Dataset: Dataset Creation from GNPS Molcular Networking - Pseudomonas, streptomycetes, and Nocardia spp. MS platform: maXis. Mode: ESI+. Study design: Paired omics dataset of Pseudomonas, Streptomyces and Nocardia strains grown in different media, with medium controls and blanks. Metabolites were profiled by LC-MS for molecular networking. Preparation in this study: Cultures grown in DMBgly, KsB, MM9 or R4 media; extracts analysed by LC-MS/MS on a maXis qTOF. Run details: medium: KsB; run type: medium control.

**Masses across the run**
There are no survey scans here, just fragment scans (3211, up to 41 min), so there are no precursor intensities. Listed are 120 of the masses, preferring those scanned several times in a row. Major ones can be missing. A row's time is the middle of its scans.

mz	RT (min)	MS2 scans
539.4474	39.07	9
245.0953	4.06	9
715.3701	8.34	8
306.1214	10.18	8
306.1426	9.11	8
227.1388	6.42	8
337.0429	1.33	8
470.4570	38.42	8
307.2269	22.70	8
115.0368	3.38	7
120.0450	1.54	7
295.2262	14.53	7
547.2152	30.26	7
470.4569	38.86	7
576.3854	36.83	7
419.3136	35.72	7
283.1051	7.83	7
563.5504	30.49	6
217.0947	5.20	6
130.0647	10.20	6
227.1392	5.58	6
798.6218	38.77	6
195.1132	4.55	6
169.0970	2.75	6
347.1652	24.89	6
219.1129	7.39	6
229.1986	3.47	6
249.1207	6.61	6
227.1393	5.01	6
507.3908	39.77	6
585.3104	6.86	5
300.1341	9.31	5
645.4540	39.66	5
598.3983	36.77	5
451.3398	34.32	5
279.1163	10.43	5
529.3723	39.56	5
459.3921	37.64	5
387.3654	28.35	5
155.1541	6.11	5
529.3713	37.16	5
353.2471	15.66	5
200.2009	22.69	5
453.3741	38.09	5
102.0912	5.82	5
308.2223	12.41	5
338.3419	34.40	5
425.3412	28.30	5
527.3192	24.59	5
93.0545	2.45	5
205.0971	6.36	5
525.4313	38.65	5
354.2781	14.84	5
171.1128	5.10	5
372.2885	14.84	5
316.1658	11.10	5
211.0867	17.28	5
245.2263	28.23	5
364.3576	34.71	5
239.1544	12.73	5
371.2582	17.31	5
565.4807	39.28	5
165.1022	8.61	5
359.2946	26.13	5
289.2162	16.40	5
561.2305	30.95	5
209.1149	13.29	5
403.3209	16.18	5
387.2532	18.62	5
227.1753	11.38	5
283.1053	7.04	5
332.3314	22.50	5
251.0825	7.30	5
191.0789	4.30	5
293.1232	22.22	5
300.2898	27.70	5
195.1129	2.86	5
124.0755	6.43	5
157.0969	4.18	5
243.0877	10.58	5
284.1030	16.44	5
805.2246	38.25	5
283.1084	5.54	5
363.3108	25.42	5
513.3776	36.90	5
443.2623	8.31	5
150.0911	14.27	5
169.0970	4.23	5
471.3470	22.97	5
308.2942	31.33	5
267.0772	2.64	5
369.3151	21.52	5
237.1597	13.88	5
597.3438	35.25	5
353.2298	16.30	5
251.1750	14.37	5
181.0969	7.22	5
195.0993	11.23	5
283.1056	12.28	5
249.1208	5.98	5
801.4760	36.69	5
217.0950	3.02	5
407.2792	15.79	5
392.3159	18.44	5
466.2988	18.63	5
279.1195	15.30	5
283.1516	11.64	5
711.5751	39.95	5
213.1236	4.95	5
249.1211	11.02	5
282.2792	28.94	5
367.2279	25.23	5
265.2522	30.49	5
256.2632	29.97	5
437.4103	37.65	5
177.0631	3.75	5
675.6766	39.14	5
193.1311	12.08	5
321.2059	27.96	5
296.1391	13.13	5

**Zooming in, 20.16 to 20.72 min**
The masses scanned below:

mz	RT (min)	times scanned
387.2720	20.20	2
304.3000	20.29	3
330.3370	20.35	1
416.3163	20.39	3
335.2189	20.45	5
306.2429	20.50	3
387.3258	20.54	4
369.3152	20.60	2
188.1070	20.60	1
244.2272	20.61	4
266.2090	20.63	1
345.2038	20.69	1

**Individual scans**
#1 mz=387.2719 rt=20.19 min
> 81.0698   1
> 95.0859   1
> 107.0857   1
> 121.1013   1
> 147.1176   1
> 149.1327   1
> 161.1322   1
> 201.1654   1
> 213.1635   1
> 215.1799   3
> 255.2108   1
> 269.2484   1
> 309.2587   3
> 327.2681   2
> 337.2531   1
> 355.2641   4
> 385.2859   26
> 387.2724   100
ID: Ion formula probably C17H35N6O4+. The call may need more than this one scan.

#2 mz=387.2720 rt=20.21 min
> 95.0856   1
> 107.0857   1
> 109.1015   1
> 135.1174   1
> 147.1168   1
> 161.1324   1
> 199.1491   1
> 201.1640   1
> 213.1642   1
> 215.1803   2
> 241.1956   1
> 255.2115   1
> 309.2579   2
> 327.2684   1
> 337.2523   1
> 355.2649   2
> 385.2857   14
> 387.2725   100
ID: By mass alone: 135.1174 C10H15+, 95.0856 C7H11+.

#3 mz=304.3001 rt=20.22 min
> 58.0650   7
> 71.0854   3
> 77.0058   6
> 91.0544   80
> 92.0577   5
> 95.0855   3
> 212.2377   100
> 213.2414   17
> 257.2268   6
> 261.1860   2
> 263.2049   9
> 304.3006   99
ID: [M]+ of C21H38N: Benzododecinium, CCCCCCCCCCCC[N+](C)(C)Cc1ccccc1, or an isomer much like it. Estimated probability 0.91. Likely class: Benzene and substituted derivatives.
Peaks:
  m/z 304.3006 C21H38N+ precursor
  m/z 212.2377 C14H30N+ (C7H8 lost)
  m/z 91.0544 C7H7+
  m/z 58.0650 C3H8N+

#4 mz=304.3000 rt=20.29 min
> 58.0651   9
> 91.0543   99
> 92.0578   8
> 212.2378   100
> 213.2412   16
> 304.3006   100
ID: [M]+ of C21H38N: Benzododecinium, CCCCCCCCCCCC[N+](C)(C)Cc1ccccc1, or an isomer much like it. Estimated probability 0.94. Likely class: Benzene and substituted derivatives.
Peaks:
  m/z 304.3006 C21H38N+ precursor
  m/z 212.2378 C14H30N+ (C7H8 lost)
  m/z 91.0543 C7H7+
  m/z 58.0651 C3H8N+

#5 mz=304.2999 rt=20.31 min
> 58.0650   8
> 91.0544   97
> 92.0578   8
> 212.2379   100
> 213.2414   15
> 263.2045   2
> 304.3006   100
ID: [M]+ of C21H38N: Benzododecinium, CCCCCCCCCCCC[N+](C)(C)Cc1ccccc1, or an isomer much like it. Estimated probability 0.94. Likely class: Benzene and substituted derivatives.
Peaks:
  m/z 304.3006 C21H38N+ precursor
  m/z 212.2379 C14H30N+ (C7H8 lost)
  m/z 91.0544 C7H7+
  m/z 58.0650 C3H8N+

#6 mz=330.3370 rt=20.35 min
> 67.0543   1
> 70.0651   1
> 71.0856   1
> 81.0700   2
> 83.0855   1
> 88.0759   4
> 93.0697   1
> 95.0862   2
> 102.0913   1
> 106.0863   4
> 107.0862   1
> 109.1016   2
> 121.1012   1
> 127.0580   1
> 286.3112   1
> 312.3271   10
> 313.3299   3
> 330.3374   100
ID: Composition C20H44NO2+; not identified further. Estimated probability 0.99.
Peaks:
  m/z 330.3374 C20H44NO2+ precursor
  m/z 312.3271 C20H42NO+ (H2O lost)
  m/z 286.3112 C18H40NO+ (C2H4O lost)
  m/z 121.1012 C9H13+
  m/z 109.1016 C8H13+
  m/z 107.0862 C8H11+
  m/z 95.0862 C7H11+
  m/z 93.0697 C7H9+
  m/z 83.0855 C6H11+
  m/z 81.0700 C6H9+
  m/z 71.0856 C5H11+
  m/z 67.0543 C5H7+

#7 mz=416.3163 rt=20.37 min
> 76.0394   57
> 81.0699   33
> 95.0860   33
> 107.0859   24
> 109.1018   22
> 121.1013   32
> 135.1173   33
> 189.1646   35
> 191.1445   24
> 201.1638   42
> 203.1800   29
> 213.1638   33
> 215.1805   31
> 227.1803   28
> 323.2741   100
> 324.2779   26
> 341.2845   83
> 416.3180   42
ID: [M+H-H2O]+ of C26H43NO4; probably Glycolithocholic acid, CC(CCC(=O)NCC(=O)O)C1CCC2C3CCC4CC(O)CCC4(C)C3CCC12C or a near isomer. Estimated probability 0.78. Likely class: Steroids and steroid derivatives.
Peaks:
  m/z 416.3180 C26H42NO3+ precursor
  m/z 341.2845 C24H37O+ (C2H5NO2 lost)
  m/z 323.2741 C24H35+ (C2H7NO3 lost)
  m/z 227.1803 C17H23+
  m/z 215.1805 C16H23+
  m/z 213.1638 C16H21+
  m/z 203.1800 C15H23+
  m/z 201.1638 C15H21+
  m/z 189.1646 C14H21+
  m/z 135.1173 C10H15+
  m/z 121.1013 C9H13+
  m/z 109.1018 C8H13+
  m/z 107.0859 C8H11+
  m/z 95.0860 C7H11+
  m/z 81.0699 C6H9+
  m/z 76.0394 C2H6NO2+
Chance of each structure for C26H43NO4 [M+H-H2O]+:
  Glycolithocholic acid, CC(CCC(=O)NCC(=O)O)C1CCC2C3CCC4CC(O)CCC4(C)C3CCC12C, p=0.21
  none of these, p=0.79

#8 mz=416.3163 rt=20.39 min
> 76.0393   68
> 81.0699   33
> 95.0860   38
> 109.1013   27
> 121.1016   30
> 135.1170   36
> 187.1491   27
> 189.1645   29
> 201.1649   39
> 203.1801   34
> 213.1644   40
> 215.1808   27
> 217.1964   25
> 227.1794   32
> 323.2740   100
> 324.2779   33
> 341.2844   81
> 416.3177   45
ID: [M+H-H2O]+ of C26H43NO4; probably Glycolithocholic acid, CC(CCC(=O)NCC(=O)O)C1CCC2C3CCC4CC(O)CCC4(C)C3CCC12C or a near isomer. Estimated probability 0.84. Likely class: Steroids and steroid derivatives.
Peaks:
  m/z 416.3177 C26H42NO3+ precursor
  m/z 341.2844 C24H37O+ (C2H5NO2 lost)
  m/z 323.2740 C24H35+ (C2H7NO3 lost)
  m/z 227.1794 C17H23+
  m/z 217.1964 C16H25+
  m/z 215.1808 C16H23+
  m/z 213.1644 C16H21+
  m/z 203.1801 C15H23+
  m/z 201.1649 C15H21+
  m/z 189.1645 C14H21+
  m/z 187.1491 C14H19+
  m/z 135.1170 C10H15+
  m/z 121.1016 C9H13+
  m/z 109.1013 C8H13+
  m/z 95.0860 C7H11+
  m/z 81.0699 C6H9+
  m/z 76.0393 C2H6NO2+

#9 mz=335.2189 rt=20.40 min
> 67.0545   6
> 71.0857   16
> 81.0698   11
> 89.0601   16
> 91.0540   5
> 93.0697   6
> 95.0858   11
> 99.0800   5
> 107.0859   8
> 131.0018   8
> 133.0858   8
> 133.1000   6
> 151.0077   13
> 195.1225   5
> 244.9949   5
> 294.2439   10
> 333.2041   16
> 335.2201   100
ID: Likely formula C18H32O4 ([M+Na]+, ion C18H32NaO4+). Estimated probability 0.73.
Peaks:
  m/z 335.2201 C18H32NaO4+ precursor
  m/z 107.0859 C8H11+
  m/z 99.0800 C6H11O+
  m/z 95.0858 C7H11+
  m/z 93.0697 C7H9+
  m/z 91.0540 C7H7+
  m/z 81.0698 C6H9+
  m/z 71.0857 C5H11+
  m/z 67.0545 C5H7+

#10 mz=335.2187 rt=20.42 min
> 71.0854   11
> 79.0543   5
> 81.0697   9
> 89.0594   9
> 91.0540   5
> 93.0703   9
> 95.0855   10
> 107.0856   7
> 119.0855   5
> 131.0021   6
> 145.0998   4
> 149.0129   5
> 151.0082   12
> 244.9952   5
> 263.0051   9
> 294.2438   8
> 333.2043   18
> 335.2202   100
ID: Ion formula probably C18H32NaO4+. Estimated probability 0.66.
Peaks:
  m/z 335.2202 C18H32NaO4+ precursor
  m/z 119.0855 C9H11+
  m/z 107.0856 C8H11+
  m/z 95.0855 C7H11+
  m/z 93.0703 C7H9+
  m/z 91.0540 C7H7+
  m/z 81.0697 C6H9+
  m/z 79.0543 C6H7+
  m/z 71.0854 C5H11+

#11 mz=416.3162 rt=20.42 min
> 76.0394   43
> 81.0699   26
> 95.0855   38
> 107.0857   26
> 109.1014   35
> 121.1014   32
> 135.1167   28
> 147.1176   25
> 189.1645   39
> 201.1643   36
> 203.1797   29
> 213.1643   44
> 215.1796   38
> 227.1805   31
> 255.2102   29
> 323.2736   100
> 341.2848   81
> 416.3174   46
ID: [M+H-H2O]+ of C26H43NO4; probably Glycolithocholic acid, CC(CCC(=O)NCC(=O)O)C1CCC2C3CCC4CC(O)CCC4(C)C3CCC12C or a near isomer. Estimated probability 0.84. Likely class: Steroids and steroid derivatives.
Peaks:
  m/z 416.3174 C26H42NO3+ precursor
  m/z 341.2848 C24H37O+ (C2H5NO2 lost)
  m/z 323.2736 C24H35+ (C2H7NO3 lost)
  m/z 255.2102 C19H27+
  m/z 227.1805 C17H23+
  m/z 215.1796 C16H23+
  m/z 213.1643 C16H21+
  m/z 203.1797 C15H23+
  m/z 201.1643 C15H21+
  m/z 189.1645 C14H21+
  m/z 147.1176 C11H15+
  m/z 135.1167 C10H15+
  m/z 121.1014 C9H13+
  m/z 109.1014 C8H13+
  m/z 107.0857 C8H11+
  m/z 95.0855 C7H11+
  m/z 81.0699 C6H9+
  m/z 76.0394 C2H6NO2+

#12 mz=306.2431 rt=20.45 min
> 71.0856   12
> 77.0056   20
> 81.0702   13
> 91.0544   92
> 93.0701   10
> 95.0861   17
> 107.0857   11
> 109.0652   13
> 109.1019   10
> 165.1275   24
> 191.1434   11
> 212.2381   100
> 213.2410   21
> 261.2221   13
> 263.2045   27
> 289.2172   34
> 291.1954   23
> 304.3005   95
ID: Ion formula probably C19H32NO2+.

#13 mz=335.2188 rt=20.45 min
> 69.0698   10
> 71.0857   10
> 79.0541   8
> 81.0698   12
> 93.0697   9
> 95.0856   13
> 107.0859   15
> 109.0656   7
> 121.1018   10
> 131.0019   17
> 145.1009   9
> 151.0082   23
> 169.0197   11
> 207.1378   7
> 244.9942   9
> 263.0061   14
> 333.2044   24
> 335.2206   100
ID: Ion formula probably C18H32NaO4+. Estimated probability 0.64.
Peaks:
  m/z 335.2206 C18H32NaO4+ precursor
  m/z 207.1378 C13H19O2+
  m/z 145.1009 C11H13+
  m/z 121.1018 C9H13+
  m/z 109.0656 C7H9O+
  m/z 107.0859 C8H11+
  m/z 95.0856 C7H11+
  m/z 93.0697 C7H9+
  m/z 81.0698 C6H9+
  m/z 79.0541 C6H7+
  m/z 71.0857 C5H11+
  m/z 69.0698 C5H9+

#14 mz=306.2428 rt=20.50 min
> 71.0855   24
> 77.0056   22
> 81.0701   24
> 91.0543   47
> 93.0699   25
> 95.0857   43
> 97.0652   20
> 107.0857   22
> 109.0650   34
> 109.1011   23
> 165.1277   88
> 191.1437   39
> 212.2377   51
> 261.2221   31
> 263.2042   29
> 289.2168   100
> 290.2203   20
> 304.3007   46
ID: Ion formula probably C19H32NO2+. Estimated probability 0.90.
Peaks:
  m/z 289.2168 C19H29O2+ (NH3 lost)
  m/z 261.2221 C18H29O+ (CH3NO lost)
  m/z 191.1437 C13H19O+
  m/z 165.1277 C11H17O+
  m/z 109.1011 C8H13+
  m/z 109.0650 C7H9O+
  m/z 107.0857 C8H11+
  m/z 97.0652 C6H9O+
  m/z 95.0857 C7H11+
  m/z 93.0699 C7H9+
  m/z 91.0543 C7H7+
  m/z 81.0701 C6H9+
  m/z 71.0855 C5H11+

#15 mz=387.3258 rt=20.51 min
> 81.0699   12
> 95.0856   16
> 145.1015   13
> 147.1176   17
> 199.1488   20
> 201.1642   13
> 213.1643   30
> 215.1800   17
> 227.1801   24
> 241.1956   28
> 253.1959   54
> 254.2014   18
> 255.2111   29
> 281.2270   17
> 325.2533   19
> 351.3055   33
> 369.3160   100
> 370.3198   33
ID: Likely formula C26H46O4 ([M+H-2H2O]+, ion C26H43O2+). Estimated probability 0.87. Likely class: Steroids and steroid derivatives.
Peaks:
  m/z 369.3160 C26H41O+ (H2O lost)
  m/z 351.3055 C26H39+ (2 H2O lost)
  m/z 325.2533 C23H33O+
  m/z 255.2111 C19H27+
  m/z 241.1956 C18H25+
  m/z 227.1801 C17H23+
  m/z 215.1800 C16H23+
  m/z 213.1643 C16H21+
  m/z 201.1642 C15H21+
  m/z 199.1488 C15H19+
  m/z 147.1176 C11H15+
  m/z 145.1015 C11H13+
  m/z 95.0856 C7H11+
  m/z 81.0699 C6H9+
Chance of each structure:
  CCC(O)CCC(C)C1CCC2C3C(O)CC4CC(O)CCC4(C)C3CC(O)C12C as [M+H-2H2O]+, p=0.15
  CC(CCC(C)(C)O)C1CCC2C3C(O)CC4CC(O)CCC4(C)C3CC(O)C12C as [M+H-2H2O]+, p=0.15
  C=C(C)CCC(C)C1CCC2C3C(O)CC4CC(O)CCC4(C)C3CC(O)C12C as [M+H-H2O]+, p=0.07
  none of these, p=0.63

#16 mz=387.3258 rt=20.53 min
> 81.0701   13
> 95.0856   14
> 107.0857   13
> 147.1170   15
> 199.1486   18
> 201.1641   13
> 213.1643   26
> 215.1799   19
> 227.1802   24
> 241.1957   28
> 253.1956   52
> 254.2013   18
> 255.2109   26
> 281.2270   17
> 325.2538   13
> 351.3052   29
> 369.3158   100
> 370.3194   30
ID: Likely formula C26H46O4 ([M+H-2H2O]+, ion C26H43O2+). Estimated probability 0.86. Likely class: Steroids and steroid derivatives.
Peaks:
  m/z 369.3158 C26H41O+ (H2O lost)
  m/z 351.3052 C26H39+ (2 H2O lost)
  m/z 325.2538 C23H33O+
  m/z 255.2109 C19H27+
  m/z 241.1957 C18H25+
  m/z 227.1802 C17H23+
  m/z 215.1799 C16H23+
  m/z 213.1643 C16H21+
  m/z 201.1641 C15H21+
  m/z 199.1486 C15H19+
  m/z 147.1170 C11H15+
  m/z 107.0857 C8H11+
  m/z 95.0856 C7H11+
  m/z 81.0701 C6H9+
Chance of each structure:
  CCC(O)CCC(C)C1CCC2C3C(O)CC4CC(O)CCC4(C)C3CC(O)C12C as [M+H-2H2O]+, p=0.15
  CC(CCC(C)(C)O)C1CCC2C3C(O)CC4CC(O)CCC4(C)C3CC(O)C12C as [M+H-2H2O]+, p=0.15
  C=C(C)CCC(C)C1CCC2C3C(O)CC4CC(O)CCC4(C)C3CC(O)C12C as [M+H-H2O]+, p=0.07
  none of these, p=0.63

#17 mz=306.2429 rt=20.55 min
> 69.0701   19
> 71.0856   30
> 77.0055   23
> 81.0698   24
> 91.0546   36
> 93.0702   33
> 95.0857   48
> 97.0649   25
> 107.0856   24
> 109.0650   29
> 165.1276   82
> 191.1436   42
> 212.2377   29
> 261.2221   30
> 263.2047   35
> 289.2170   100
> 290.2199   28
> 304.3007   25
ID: Ion formula probably C19H32NO2+. Estimated probability 0.90.
Peaks:
  m/z 289.2170 C19H29O2+ (NH3 lost)
  m/z 261.2221 C18H29O+ (CH3NO lost)
  m/z 191.1436 C13H19O+
  m/z 165.1276 C11H17O+
  m/z 109.0650 C7H9O+
  m/z 107.0856 C8H11+
  m/z 97.0649 C6H9O+
  m/z 95.0857 C7H11+
  m/z 93.0702 C7H9+
  m/z 91.0546 C7H7+
  m/z 81.0698 C6H9+
  m/z 71.0856 C5H11+
  m/z 69.0701 C5H9+

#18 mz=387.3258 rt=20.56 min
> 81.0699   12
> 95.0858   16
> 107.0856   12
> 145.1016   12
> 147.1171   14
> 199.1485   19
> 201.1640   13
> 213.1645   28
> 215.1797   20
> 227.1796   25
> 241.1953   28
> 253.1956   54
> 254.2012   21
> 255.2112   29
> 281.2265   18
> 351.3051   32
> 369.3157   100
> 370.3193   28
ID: Likely formula C26H46O4 ([M+H-2H2O]+, ion C26H43O2+). Estimated probability 0.87. Likely class: Steroids and steroid derivatives.
Peaks:
  m/z 369.3157 C26H41O+ (H2O lost)
  m/z 351.3051 C26H39+ (2 H2O lost)
  m/z 255.2112 C19H27+
  m/z 241.1953 C18H25+
  m/z 227.1796 C17H23+
  m/z 215.1797 C16H23+
  m/z 213.1645 C16H21+
  m/z 201.1640 C15H21+
  m/z 199.1485 C15H19+
  m/z 147.1171 C11H15+
  m/z 145.1016 C11H13+
  m/z 107.0856 C8H11+
  m/z 95.0858 C7H11+
  m/z 81.0699 C6H9+
Chance of each structure:
  CCC(O)CCC(C)C1CCC2C3C(O)CC4CC(O)CCC4(C)C3CC(O)C12C as [M+H-2H2O]+, p=0.15
  CC(CCC(C)(C)O)C1CCC2C3C(O)CC4CC(O)CCC4(C)C3CC(O)C12C as [M+H-2H2O]+, p=0.15
  C=C(C)CCC(C)C1CCC2C3C(O)CC4CC(O)CCC4(C)C3CC(O)C12C as [M+H-H2O]+, p=0.07
  none of these, p=0.63

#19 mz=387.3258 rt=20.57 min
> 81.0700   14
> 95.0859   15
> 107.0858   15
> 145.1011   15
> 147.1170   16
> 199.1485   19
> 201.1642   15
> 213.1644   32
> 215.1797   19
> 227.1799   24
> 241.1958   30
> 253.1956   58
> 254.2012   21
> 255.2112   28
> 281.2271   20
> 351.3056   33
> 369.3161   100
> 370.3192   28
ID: Likely formula C26H46O4 ([M+H-2H2O]+, ion C26H43O2+). Estimated probability 0.87. Likely class: Steroids and steroid derivatives.
Peaks:
  m/z 369.3161 C26H41O+ (H2O lost)
  m/z 351.3056 C26H39+ (2 H2O lost)
  m/z 255.2112 C19H27+
  m/z 241.1958 C18H25+
  m/z 227.1799 C17H23+
  m/z 215.1797 C16H23+
  m/z 213.1644 C16H21+
  m/z 201.1642 C15H21+
  m/z 199.1485 C15H19+
  m/z 147.1170 C11H15+
  m/z 145.1011 C11H13+
  m/z 107.0858 C8H11+
  m/z 95.0859 C7H11+
  m/z 81.0700 C6H9+
Chance of each structure:
  CCC(O)CCC(C)C1CCC2C3C(O)CC4CC(O)CCC4(C)C3CC(O)C12C as [M+H-2H2O]+, p=0.15
  CC(CCC(C)(C)O)C1CCC2C3C(O)CC4CC(O)CCC4(C)C3CC(O)C12C as [M+H-2H2O]+, p=0.15
  C=C(C)CCC(C)C1CCC2C3C(O)CC4CC(O)CCC4(C)C3CC(O)C12C as [M+H-H2O]+, p=0.07
  none of these, p=0.63

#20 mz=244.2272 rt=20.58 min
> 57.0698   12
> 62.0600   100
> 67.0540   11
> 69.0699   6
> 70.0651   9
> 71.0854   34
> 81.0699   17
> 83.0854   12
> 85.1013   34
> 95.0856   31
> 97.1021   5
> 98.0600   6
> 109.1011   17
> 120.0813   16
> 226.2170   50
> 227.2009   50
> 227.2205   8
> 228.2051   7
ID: Neutral formula C14H29NO2 ([M+H]+); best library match N-lauroylethanolamine, SMILES CCCCCCCCCCCC(=O)NCCO. In shorthand, NAE 12:0. The spectrum does not place double bonds or branches. Compound class: Organic nitrogen compounds / Organonitrogen compounds.
Peaks:
  m/z 227.2009 C14H27O2+ (NH3 lost)
  m/z 226.2170 C14H28NO+ (H2O lost)
  m/z 109.1011 C8H13+
  m/z 97.1021 C7H13+
  m/z 95.0856 C7H11+
  m/z 85.1013 C6H13+
  m/z 83.0854 C6H11+
  m/z 81.0699 C6H9+
  m/z 71.0854 C5H11+
  m/z 69.0699 C5H9+
  m/z 67.0540 C5H7+
  m/z 62.0600 C2H8NO+
  m/z 57.0698 C4H9+

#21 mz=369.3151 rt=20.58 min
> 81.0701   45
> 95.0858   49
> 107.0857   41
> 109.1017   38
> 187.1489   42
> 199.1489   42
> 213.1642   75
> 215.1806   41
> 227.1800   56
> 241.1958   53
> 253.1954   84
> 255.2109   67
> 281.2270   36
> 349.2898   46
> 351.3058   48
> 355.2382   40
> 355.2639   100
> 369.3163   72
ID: Composition C26H41O+; not identified further. Estimated probability 0.99.
Peaks:
  m/z 369.3163 C26H41O+ precursor
  m/z 351.3058 C26H39+ (H2O lost)
  m/z 281.2270 C21H29+ (C5H12O lost)
  m/z 255.2109 C19H27+
  m/z 253.1954 C19H25+
  m/z 241.1958 C18H25+
  m/z 227.1800 C17H23+
  m/z 215.1806 C16H23+
  m/z 213.1642 C16H21+
  m/z 199.1489 C15H19+
  m/z 187.1489 C14H19+
  m/z 109.1017 C8H13+
  m/z 107.0857 C8H11+
  m/z 95.0858 C7H11+
  m/z 81.0701 C6H9+

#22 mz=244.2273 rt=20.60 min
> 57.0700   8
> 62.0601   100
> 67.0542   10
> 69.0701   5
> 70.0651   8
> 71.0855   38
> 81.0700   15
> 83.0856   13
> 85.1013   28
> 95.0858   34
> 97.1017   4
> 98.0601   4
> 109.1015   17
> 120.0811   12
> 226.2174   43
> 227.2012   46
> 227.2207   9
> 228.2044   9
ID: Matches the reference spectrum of N-lauroylethanolamine. Formula C14H29NO2, ion [M+H]+, structure C(CC)CCCCCCCCC(=O)NCCO. The spectrum does not place double bonds or branches. (Organic nitrogen compounds / Organonitrogen compounds).
Peaks:
  m/z 227.2012 C14H27O2+ (NH3 lost)
  m/z 226.2174 C14H28NO+ (H2O lost)
  m/z 109.1015 C8H13+
  m/z 97.1017 C7H13+
  m/z 95.0858 C7H11+
  m/z 85.1013 C6H13+
  m/z 83.0856 C6H11+
  m/z 81.0700 C6H9+
  m/z 71.0855 C5H11+
  m/z 69.0701 C5H9+
  m/z 67.0542 C5H7+
  m/z 62.0601 C2H8NO+
  m/z 57.0700 C4H9+

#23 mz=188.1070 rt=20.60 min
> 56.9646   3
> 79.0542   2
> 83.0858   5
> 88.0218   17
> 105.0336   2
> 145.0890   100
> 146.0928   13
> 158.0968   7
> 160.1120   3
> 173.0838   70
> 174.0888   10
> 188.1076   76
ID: Composition C12H14NO+; not identified further. Estimated probability 0.99.
Peaks:
  m/z 188.1076 C12H14NO+ precursor
  m/z 173.0838 C11H11NO+•
  m/z 158.0968 C11H12N+ (CH2O lost)
  m/z 145.0890 C10H11N+•
  m/z 83.0858 C6H11+

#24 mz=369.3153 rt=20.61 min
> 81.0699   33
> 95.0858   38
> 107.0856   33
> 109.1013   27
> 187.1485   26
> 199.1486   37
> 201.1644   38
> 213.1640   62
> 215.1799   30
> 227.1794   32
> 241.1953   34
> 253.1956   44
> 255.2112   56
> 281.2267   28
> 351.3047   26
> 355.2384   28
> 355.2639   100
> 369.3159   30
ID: Composition C26H41O+; not identified further. Estimated probability 0.99.
Peaks:
  m/z 369.3159 C26H41O+ precursor
  m/z 351.3047 C26H39+ (H2O lost)
  m/z 281.2267 C21H29+ (C5H12O lost)
  m/z 255.2112 C19H27+
  m/z 253.1956 C19H25+
  m/z 241.1953 C18H25+
  m/z 227.1794 C17H23+
  m/z 215.1799 C16H23+
  m/z 213.1640 C16H21+
  m/z 201.1644 C15H21+
  m/z 199.1486 C15H19+
  m/z 187.1485 C14H19+
  m/z 109.1013 C8H13+
  m/z 107.0856 C8H11+
  m/z 95.0858 C7H11+
  m/z 81.0699 C6H9+

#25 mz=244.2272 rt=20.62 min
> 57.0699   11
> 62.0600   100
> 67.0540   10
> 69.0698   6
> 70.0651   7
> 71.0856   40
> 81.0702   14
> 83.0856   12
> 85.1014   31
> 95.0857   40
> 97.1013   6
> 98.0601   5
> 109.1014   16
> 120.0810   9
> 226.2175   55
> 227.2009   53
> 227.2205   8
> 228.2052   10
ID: C14H29NO2, seen as [M+H]+. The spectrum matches N-lauroylethanolamine, C(=O)(CCCCCCCCCCC)NCCO (MSI level 2). The spectrum does not place double bonds or branches. Class: Organonitrogen compounds.
Peaks:
  m/z 227.2009 C14H27O2+ (NH3 lost)
  m/z 226.2175 C14H28NO+ (H2O lost)
  m/z 109.1014 C8H13+
  m/z 97.1013 C7H13+
  m/z 95.0857 C7H11+
  m/z 85.1014 C6H13+
  m/z 83.0856 C6H11+
  m/z 81.0702 C6H9+
  m/z 71.0856 C5H11+
  m/z 69.0698 C5H9+
  m/z 67.0540 C5H7+
  m/z 62.0600 C2H8NO+
  m/z 57.0699 C4H9+

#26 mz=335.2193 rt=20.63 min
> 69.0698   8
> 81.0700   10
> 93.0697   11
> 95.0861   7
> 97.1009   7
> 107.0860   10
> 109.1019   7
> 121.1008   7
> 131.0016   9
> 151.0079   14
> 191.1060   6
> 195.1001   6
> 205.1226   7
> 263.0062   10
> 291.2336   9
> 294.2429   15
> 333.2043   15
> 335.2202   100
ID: Likely formula C18H32O4 ([M+Na]+, ion C18H32NaO4+). Estimated probability 0.71.
Peaks:
  m/z 335.2202 C18H32NaO4+ precursor
  m/z 195.1001 C9H16NaO3+
  m/z 121.1008 C9H13+
  m/z 109.1019 C8H13+
  m/z 107.0860 C8H11+
  m/z 97.1009 C7H13+
  m/z 95.0861 C7H11+
  m/z 93.0697 C7H9+
  m/z 81.0700 C6H9+
  m/z 69.0698 C5H9+

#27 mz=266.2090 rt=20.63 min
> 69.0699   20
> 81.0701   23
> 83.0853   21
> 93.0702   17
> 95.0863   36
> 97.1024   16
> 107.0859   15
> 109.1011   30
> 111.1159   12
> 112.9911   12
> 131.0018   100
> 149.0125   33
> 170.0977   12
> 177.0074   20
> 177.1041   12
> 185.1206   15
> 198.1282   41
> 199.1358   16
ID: Comes out with scan 20, and together they fit one molecule, C14H29NO2, as [M+H]+ there and [M+Na]+ here. The ion is then C14H29NNaO2+.

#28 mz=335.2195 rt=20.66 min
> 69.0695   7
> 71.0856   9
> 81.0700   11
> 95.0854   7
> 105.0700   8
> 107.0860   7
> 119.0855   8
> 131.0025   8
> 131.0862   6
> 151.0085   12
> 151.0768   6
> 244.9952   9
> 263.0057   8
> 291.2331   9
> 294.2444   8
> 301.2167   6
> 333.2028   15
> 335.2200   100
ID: Ion formula probably C18H32NaO4+. Estimated probability 0.66.
Peaks:
  m/z 335.2200 C18H32NaO4+ precursor
  m/z 131.0862 C10H11+
  m/z 119.0855 C9H11+
  m/z 107.0860 C8H11+
  m/z 105.0700 C8H9+
  m/z 95.0854 C7H11+
  m/z 81.0700 C6H9+
  m/z 71.0856 C5H11+
  m/z 69.0695 C5H9+

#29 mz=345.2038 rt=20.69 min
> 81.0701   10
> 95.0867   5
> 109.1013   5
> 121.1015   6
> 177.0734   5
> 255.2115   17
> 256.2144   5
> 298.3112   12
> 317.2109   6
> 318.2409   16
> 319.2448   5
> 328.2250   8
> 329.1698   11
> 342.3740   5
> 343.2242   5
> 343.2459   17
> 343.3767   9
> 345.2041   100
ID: Ion formula probably C19H30NaO4+.

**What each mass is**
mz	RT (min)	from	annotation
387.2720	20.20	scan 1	tentatively C17H35N6O4+
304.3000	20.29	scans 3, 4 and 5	Benzododecinium or an isomer, C21H38N [M]+, usually a lab contaminant
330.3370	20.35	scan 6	C20H44NO2+
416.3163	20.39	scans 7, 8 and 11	likely Glycolithocholic acid or an isomer, C26H43NO4 [M+H-H2O]+
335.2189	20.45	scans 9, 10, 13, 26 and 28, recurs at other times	probably C18H32O4 [M+Na]+ (perhaps background, or a peak's tail)
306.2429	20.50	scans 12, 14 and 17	tentatively C19H32NO2+
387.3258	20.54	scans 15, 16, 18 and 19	probably C26H46O4 [M+H-2H2O]+
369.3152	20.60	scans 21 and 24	C26H41O+
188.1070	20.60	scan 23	C12H14NO+
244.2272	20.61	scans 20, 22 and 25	putatively N-lauroylethanolamine or an isomer, C14H29NO2 [M+H]+
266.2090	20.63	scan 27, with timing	probably [M+Na]+ of the molecule that gives 244.2272 (putatively N-lauroylethanolamine or an isomer)
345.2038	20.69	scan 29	tentatively C19H30NaO4+

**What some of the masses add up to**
- At 20.61 min, 2 masses probably come from one molecule, putatively N-lauroylethanolamine or an isomer (C14H29NO2): 244.2272 [M+H]+ and 266.2090 [M+Na]+.